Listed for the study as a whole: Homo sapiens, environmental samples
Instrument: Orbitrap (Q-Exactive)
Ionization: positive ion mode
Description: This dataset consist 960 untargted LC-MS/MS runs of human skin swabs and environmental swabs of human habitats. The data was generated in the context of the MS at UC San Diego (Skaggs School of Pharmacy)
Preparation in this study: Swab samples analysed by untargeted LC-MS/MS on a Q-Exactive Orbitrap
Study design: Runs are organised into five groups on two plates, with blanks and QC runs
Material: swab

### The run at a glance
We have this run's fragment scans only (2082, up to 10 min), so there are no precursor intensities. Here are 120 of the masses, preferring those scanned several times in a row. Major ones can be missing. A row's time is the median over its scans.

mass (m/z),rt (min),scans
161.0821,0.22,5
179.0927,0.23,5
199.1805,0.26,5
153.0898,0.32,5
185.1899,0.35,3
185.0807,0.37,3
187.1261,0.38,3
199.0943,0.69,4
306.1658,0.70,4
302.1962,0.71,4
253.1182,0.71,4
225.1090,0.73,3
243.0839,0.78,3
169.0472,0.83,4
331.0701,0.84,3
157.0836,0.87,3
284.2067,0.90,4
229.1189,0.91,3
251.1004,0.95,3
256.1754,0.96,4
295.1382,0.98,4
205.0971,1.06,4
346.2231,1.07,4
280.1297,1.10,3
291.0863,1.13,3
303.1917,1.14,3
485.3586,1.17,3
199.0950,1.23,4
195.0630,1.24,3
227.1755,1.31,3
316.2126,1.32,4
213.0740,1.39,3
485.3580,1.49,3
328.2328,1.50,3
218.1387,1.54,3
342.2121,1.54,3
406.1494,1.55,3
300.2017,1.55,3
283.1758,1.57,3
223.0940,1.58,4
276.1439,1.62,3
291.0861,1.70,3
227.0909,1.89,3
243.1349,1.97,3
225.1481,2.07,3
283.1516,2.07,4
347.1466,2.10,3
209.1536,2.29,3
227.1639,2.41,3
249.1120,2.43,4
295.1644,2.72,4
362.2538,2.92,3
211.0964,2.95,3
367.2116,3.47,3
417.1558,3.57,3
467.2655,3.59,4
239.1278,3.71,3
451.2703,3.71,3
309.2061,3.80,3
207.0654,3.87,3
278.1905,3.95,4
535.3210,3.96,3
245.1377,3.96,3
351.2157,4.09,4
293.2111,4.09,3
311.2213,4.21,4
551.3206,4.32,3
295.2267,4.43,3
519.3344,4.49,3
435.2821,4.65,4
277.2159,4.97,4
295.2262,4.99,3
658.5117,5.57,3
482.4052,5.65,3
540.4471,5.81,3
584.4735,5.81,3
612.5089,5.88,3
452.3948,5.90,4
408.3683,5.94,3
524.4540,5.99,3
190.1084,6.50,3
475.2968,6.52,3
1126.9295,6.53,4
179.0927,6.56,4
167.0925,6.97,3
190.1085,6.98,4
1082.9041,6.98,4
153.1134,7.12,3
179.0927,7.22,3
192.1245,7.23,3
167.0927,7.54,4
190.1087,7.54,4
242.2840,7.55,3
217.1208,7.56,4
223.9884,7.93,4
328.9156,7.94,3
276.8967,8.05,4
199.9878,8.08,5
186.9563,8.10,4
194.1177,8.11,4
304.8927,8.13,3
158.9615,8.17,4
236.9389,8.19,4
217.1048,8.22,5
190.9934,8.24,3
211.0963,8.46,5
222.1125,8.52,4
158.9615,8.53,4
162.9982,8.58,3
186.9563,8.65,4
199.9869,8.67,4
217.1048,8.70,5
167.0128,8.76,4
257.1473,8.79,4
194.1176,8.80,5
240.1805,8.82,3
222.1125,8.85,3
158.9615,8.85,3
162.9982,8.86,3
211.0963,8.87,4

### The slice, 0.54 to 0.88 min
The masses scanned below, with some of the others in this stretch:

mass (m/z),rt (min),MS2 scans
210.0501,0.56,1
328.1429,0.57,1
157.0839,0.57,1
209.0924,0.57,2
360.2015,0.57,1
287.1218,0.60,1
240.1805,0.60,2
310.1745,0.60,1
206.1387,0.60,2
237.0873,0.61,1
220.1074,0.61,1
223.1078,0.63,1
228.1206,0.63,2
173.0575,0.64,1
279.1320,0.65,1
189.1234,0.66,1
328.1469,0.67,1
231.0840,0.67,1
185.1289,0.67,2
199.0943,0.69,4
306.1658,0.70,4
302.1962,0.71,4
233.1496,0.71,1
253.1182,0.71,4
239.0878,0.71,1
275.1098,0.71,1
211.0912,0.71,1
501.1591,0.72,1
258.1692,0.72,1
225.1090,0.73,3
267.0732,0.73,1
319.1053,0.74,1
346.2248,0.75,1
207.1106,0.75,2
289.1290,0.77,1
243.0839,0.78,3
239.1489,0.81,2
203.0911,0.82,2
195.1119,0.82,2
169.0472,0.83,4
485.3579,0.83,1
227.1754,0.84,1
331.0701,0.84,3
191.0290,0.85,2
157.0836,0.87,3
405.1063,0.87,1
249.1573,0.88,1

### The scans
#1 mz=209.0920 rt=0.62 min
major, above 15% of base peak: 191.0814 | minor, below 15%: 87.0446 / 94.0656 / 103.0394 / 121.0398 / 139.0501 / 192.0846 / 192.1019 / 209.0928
Ion formula probably C10H13N2O3+.
Peak formulas, by exact mass:
  209.0928 C10H13N2O3+ (precursor)
  191.0814 C10H11N2O2+ (loss of H2O)
  121.0398 C6H5N2O+ (loss of C4H8O2)
  103.0394 C4H7O3+
  87.0446 C4H7O2+

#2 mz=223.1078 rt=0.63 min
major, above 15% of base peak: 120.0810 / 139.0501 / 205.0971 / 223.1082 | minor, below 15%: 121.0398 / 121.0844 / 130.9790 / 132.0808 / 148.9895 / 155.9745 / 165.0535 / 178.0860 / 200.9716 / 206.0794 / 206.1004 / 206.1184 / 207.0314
Ion formula C11H15N2O3+; adduct and structure open. May be an in-source fragment.
Peak formulas, by exact mass:
  223.1082 C11H15N2O3+ (precursor)
  205.0971 C11H13N2O2+ (loss of H2O)
  178.0860 C10H12NO2+ (loss of CH3NO)
  139.0501 C6H7N2O2+ (loss of C5H8O)
  132.0808 C9H10N+ (loss of C2H5NO3)
  121.0398 C6H5N2O+
  120.0810 C8H10N+

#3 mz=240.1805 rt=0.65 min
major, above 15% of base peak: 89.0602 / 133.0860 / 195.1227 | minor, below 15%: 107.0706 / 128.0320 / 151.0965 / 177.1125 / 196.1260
[M+NH4]+ of C10H22O5, probably 3,6,9,12-Tetraoxatetradecan-1-ol, CCOCCOCCOCCOCCO.
Peak formulas, by exact mass:
  195.1227 C8H19O5+ (loss of C2H7N)
  177.1125 C8H17O4+
  151.0965 C6H15O4+ from *OCCOCCOCCO
  107.0706 C4H11O3+ from *OCCOCCO
  89.0602 C4H9O2+
Structure candidates for C10H22O5 [M+NH4]+, most likely first:
  3,6,9,12-Tetraoxatetradecan-1-ol, CCOCCOCCOCCOCCO (0.73)
  something else (0.27)

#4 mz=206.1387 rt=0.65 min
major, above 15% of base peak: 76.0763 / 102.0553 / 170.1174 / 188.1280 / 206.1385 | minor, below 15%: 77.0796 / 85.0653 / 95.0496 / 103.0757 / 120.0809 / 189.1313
[M+H]+, C9H19NO4, CC(C)(CO)C(O)C(=O)NCCCO, Dexpanthenol [level 2] No standard was run, so an isomer is possible.
Peak formulas, by exact mass:
  206.1385 C9H20NO4+ (precursor)
  188.1280 C9H18NO3+ (loss of H2O)
  170.1174 C9H16NO2+ (loss of 2 H2O)
  103.0757 C5H11O2+ from *C(O)C(C)(C)CO
  102.0553 C4H8NO2+ from *C(=O)NCCCO
  95.0496 C6H7O+
  85.0653 C5H9O+
  76.0763 C3H10NO+

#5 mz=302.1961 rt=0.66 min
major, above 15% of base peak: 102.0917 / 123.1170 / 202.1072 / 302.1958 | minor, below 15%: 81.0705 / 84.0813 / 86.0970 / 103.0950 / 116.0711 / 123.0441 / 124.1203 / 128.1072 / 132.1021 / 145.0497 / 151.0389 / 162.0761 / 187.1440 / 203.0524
Ion formula probably C15H28NO5+.
Peak formulas, by exact mass:
  302.1958 C15H28NO5+ (precursor)
  202.1072 C9H16NO4+
  162.0761 C6H12NO4+
  151.0389 C8H7O3+
  128.1072 C7H14NO+
  123.1170 C9H15+
  102.0917 C5H12NO+
  86.0970 C5H12N+
  84.0813 C5H10N+
  81.0705 C6H9+
Structure candidates for C15H27NO5 [M+H]+, most likely first:
  CC1(C)CC(O)CC(C)(C)N1CCOC(=O)CCC(=O)O (0.41)
  CC1(C)CC(OC(=O)CCC(=O)O)CC(C)(C)N1CCO (0.08)
  something else (0.51)

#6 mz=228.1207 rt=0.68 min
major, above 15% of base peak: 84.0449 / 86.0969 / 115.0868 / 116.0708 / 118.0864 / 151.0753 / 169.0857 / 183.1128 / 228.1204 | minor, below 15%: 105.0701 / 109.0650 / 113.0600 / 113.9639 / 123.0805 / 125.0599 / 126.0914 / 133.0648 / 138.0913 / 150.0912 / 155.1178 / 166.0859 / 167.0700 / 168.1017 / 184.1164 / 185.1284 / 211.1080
Comes out with scan 4, and the two masses fit one molecule, C9H19NO4, as [M+H]+ there and [M+Na]+ here. That would make the ion C9H19NNaO4+.
Peak formulas, by exact mass:
  228.1204 C9H19NNaO4+ (precursor)
  169.0857 C9H13O3+
  168.1017 C9H14NO2+
  151.0753 C9H11O2+
  150.0912 C9H12NO+
  138.0913 C8H12NO+
  126.0914 C7H12NO+
  125.0599 C7H9O2+
  123.0805 C8H11O+
  118.0864 C5H12NO2+
  116.0708 C5H10NO2+
  86.0969 C5H12N+
  84.0449 C4H6NO+

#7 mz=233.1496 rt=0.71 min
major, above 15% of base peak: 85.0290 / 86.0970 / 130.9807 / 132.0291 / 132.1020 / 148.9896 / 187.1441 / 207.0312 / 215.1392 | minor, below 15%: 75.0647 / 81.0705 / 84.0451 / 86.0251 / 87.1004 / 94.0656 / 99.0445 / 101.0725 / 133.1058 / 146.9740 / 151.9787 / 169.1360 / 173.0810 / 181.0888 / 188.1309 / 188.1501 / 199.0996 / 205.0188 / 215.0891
Losses from the precursor: H2O to 215.1392, CH2O2 to 187.1441. Fragments with one fitting formula: 132.1020 C6H14NO2+, 99.0445 C5H7O2+, 86.0970 C5H12N+, 85.0290 C4H5O2+, 84.0451 C4H6NO+, 81.0705 C6H9+. Possible markers: 86.0970 (leucine or isoleucine immonium). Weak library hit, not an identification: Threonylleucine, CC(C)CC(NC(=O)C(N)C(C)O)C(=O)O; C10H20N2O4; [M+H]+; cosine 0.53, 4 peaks.

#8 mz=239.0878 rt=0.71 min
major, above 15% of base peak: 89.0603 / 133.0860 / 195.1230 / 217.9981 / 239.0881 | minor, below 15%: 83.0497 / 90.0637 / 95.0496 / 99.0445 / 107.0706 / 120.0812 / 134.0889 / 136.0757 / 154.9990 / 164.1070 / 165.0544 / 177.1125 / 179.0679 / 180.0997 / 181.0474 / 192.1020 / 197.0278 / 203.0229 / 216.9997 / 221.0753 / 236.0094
Losses from the precursor: C2H4O2 to 179.0679. Fragments with one fitting formula: 133.0860 C6H13O3+, 89.0603 C4H9O2+. Possible markers: 133.0860 (polyethylene glycol unit), 89.0603 (polyethylene glycol unit). Candidate ion formulas, none certain: C7H15N2O7+, score 0.28.

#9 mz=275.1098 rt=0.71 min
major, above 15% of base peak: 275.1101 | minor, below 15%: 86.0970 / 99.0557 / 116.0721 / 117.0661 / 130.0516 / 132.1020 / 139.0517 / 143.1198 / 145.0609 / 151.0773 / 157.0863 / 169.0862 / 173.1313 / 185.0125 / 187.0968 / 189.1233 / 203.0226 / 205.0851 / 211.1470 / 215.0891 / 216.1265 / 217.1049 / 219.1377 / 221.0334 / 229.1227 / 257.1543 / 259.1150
Losses from the precursor: C2H4O2 to 215.0891. Fragments with one fitting formula: 145.0609 C5H9N2O3+, 132.1020 C6H14NO2+, 117.0661 C4H9N2O2+.

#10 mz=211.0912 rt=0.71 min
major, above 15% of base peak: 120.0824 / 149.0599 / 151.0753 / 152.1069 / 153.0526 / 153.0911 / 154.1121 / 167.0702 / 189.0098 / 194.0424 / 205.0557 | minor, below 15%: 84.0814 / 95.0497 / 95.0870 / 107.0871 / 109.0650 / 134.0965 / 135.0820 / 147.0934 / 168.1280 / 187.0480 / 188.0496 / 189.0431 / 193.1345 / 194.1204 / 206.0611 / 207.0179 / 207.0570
Fragments with one fitting formula: 152.1069 C9H14NO+, 134.0965 C9H12N+, 109.0650 C7H9O+, 95.0497 C6H7O+, 84.0814 C5H10N+.

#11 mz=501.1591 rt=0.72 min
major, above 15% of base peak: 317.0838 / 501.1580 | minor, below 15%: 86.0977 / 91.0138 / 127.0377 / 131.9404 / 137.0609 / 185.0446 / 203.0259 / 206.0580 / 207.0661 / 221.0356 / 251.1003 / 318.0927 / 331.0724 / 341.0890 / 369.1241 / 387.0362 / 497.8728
C20H30NaO13+; most likely C20H30O13 as [M+Na]+. No structure assigned.
Peak formulas, by exact mass:
  501.1580 C20H30NaO13+ (precursor)
  317.0838 C11H18NaO9+
  207.0661 C11H11O4+
  206.0580 C11H10O4+•
  185.0446 C8H9O5+
  137.0609 C8H9O2+
  127.0377 C4H8NaO3+

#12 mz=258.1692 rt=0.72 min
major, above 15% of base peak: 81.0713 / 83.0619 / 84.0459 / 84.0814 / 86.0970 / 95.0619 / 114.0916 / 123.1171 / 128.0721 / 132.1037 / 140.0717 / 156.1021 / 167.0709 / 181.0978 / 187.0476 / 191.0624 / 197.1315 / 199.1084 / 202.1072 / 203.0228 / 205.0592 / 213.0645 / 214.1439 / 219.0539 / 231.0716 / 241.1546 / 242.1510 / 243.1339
Losses from the precursor: C4H8 to 202.1072. Fragments with one fitting formula: 156.1021 C8H14NO2+, 123.1171 C9H15+, 114.0916 C6H12NO+, 86.0970 C5H12N+, 84.0814 C5H10N+. Possible markers: 86.0970 (leucine or isoleucine immonium), 84.0814 (lysine or pipecolate immonium). Candidate ion formulas, none certain: C13H24NO4+, score 0.13.

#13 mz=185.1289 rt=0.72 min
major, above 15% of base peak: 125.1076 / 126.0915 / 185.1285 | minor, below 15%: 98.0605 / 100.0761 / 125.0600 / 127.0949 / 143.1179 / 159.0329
C9H17N2O2+; most likely C9H16N2O2 as [M+H]+. No structure assigned.
Peak formulas, by exact mass:
  185.1285 C9H17N2O2+ (precursor)
  143.1179 C7H15N2O+ (loss of C2H2O)
  126.0915 C7H12NO+ (loss of C2H5NO)
  125.1076 C7H13N2+ (loss of C2H4O2)
  100.0761 C5H10NO+ (loss of C4H7NO)
  98.0605 C5H8NO+ (loss of C4H9NO)
Structure candidates for C9H16N2O2 [M+H]+, most likely first:
  N-[3-(2-oxopyrrolidin-1-yl)propyl]acetamide, CC(=O)NCCCN1CCCC1=O (0.47)
  something else (0.53)

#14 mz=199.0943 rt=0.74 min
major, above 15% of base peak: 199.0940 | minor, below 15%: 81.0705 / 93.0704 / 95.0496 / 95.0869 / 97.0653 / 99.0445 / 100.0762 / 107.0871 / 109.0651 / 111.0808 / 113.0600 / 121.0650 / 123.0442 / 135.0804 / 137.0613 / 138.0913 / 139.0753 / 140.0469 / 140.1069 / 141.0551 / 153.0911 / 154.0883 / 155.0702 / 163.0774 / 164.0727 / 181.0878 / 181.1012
Fragments with one fitting formula: 155.0702 C8H11O3+, 141.0551 C7H9O3+, 123.0442 C7H7O2+.

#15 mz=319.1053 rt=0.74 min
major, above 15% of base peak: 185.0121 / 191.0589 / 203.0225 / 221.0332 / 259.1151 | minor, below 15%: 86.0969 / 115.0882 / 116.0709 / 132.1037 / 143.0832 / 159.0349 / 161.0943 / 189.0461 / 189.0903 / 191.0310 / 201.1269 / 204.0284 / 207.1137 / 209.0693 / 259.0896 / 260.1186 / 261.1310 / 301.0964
Losses from the precursor: H2O to 301.0964. Fragments with one fitting formula: 116.0709 C5H10NO2+, 86.0969 C5H12N+.

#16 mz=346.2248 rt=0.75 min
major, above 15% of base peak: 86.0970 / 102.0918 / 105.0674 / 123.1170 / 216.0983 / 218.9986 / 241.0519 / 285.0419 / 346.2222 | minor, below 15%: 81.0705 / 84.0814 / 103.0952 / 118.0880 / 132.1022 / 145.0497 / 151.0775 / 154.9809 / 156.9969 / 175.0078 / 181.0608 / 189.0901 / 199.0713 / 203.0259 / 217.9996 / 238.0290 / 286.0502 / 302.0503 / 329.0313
Fragments with one fitting formula: 145.0497 C6H9O4+, 123.1170 C9H15+, 102.0918 C5H12NO+, 86.0970 C5H12N+, 84.0814 C5H10N+. Possible markers: 86.0970 (leucine or isoleucine immonium).

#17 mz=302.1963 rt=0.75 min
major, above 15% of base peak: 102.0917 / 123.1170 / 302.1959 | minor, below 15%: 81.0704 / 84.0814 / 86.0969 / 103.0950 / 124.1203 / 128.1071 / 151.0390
[M+H]+ of C15H27NO5, probably CC1(C)CC(OC(=O)CCC(=O)O)CC(C)(C)N1CCO.
Peak formulas, by exact mass:
  302.1959 C15H28NO5+ (precursor)
  151.0390 C8H7O3+
  123.1170 C9H15+
  102.0917 C5H12NO+
  86.0969 C5H12N+
  84.0814 C5H10N+ tetrahydropyridinium (piperidine type)
  81.0704 C6H9+
Structure candidates for C15H27NO5 [M+H]+, most likely first:
  CC1(C)CC(OC(=O)CCC(=O)O)CC(C)(C)N1CCO (0.71)
  something else (0.29)

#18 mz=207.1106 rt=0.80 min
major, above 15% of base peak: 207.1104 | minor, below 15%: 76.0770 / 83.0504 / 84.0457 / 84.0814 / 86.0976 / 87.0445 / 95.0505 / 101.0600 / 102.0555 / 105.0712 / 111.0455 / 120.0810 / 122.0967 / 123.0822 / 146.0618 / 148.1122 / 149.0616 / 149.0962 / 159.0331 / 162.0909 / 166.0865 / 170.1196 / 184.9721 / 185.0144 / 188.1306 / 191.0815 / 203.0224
Elutes with scan 13, and the two masses fit one molecule, C9H16N2O2, as [M+H]+ there and [M+Na]+ here. So this ion is probably C9H16N2NaO2+.

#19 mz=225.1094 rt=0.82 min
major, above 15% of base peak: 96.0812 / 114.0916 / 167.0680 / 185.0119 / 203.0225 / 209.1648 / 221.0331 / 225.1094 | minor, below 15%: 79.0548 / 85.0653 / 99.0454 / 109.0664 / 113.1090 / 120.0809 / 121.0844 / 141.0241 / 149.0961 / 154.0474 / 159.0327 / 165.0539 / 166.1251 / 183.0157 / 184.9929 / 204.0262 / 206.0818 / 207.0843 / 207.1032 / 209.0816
C10H18NaO4+; most likely C10H18O4 as [M+Na]+. No structure assigned.

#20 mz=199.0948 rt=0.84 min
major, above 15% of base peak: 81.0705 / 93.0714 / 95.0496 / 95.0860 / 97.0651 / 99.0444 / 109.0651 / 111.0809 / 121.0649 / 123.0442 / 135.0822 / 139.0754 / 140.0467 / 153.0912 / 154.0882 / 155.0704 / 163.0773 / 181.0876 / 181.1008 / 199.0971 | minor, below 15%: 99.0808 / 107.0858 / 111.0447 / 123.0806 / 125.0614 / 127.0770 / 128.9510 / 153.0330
Fragments with one fitting formula: 155.0704 C8H11O3+, 123.0806 C8H11O+, 123.0442 C7H7O2+, 121.0649 C8H9O+, 99.0808 C6H11O+.

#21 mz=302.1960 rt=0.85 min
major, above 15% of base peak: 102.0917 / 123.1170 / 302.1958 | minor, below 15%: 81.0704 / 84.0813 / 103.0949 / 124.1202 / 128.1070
[M+H]+ of C15H27NO5; best candidate, uncertain: CC1(C)CC(OC(=O)CCC(=O)O)CC(C)(C)N1CCO.
Peak formulas, by exact mass:
  302.1958 C15H28NO5+ (precursor)
  123.1170 C9H15+
  102.0917 C5H12NO+
  81.0704 C6H9+
Structure candidates for C15H27NO5 [M+H]+, most likely first:
  CC1(C)CC(OC(=O)CCC(=O)O)CC(C)(C)N1CCO (0.66)
  CC1(C)CC(O)CC(C)(C)N1CCOC(=O)CCC(=O)O (0.05)
  CCON1C(C)(C)CC(OC(=O)CCC(=O)O)CC1(C)C (0.04)
  CC(O)N1C(C)(C)CC(OC(=O)CCC(=O)O)CC1(C)C (0.03)
  something else (0.22)

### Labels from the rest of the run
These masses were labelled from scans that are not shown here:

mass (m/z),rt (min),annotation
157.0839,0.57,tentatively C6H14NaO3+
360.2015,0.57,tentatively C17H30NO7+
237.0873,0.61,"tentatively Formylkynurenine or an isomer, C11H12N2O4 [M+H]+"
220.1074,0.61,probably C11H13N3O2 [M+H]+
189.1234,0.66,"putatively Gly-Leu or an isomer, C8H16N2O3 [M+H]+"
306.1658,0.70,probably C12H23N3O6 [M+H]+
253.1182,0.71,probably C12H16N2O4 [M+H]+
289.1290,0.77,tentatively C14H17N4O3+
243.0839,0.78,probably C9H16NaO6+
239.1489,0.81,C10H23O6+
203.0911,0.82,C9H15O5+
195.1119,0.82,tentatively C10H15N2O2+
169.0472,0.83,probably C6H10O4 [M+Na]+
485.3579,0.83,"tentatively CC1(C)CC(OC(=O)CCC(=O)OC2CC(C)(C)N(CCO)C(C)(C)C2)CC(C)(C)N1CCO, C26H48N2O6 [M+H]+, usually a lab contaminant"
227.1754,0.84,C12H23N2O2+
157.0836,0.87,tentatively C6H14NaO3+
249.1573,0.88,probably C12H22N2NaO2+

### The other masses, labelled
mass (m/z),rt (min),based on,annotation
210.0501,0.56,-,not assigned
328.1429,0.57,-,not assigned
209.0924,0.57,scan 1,tentatively C10H13N2O3+
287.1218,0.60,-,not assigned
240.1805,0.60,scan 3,"likely 3,6,9,12-Tetraoxatetradecan-1-ol, C10H22O5 [M+NH4]+, usually a lab contaminant"
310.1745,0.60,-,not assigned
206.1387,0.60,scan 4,"putatively Dexpanthenol, C9H19NO4 [M+H]+"
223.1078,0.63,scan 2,C11H15N2O3+
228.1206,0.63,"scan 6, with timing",probably [M+Na]+ of the molecule that gives 206.1387 (putatively Dexpanthenol)
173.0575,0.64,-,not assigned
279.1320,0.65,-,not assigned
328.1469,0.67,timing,probably [M+Na]+ of the molecule that gives 306.1658 (C12H23N3O6)
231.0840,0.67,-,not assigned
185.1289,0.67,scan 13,probably C9H16N2O2 [M+H]+
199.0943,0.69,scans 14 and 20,not assigned
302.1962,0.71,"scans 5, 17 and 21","likely CC1(C)CC(OC(=O)CCC(=O)O)CC(C)(C)N1CCO, C15H27NO5 [M+H]+, usually a lab contaminant"
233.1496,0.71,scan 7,not assigned
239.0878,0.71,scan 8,not assigned
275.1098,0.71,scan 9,not assigned
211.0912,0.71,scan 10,not assigned
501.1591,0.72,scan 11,probably C20H30O13 [M+Na]+
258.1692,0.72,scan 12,not assigned
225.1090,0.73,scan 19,probably C10H18O4 [M+Na]+
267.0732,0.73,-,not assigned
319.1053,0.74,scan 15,not assigned
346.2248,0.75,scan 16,not assigned
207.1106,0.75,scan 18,probably C9H16N2NaO2+
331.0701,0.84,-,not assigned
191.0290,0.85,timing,probably [M+2Na-H]+ of the molecule that gives 169.0472 (C6H10O4)
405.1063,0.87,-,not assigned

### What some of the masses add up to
- At 0.60 min, 2 masses probably come from one molecule, putatively Dexpanthenol (C9H19NO4): 206.1387 [M+H]+ and 228.1206 [M+Na]+.
- At 0.70 min, 2 masses probably come from one molecule, C12H23N3O6: 306.1658 [M+H]+ and 328.1469 [M+Na]+.
- At 0.83 min, 2 masses probably come from one molecule, C6H10O4: 169.0472 [M+Na]+ and 191.0290 [M+2Na-H]+.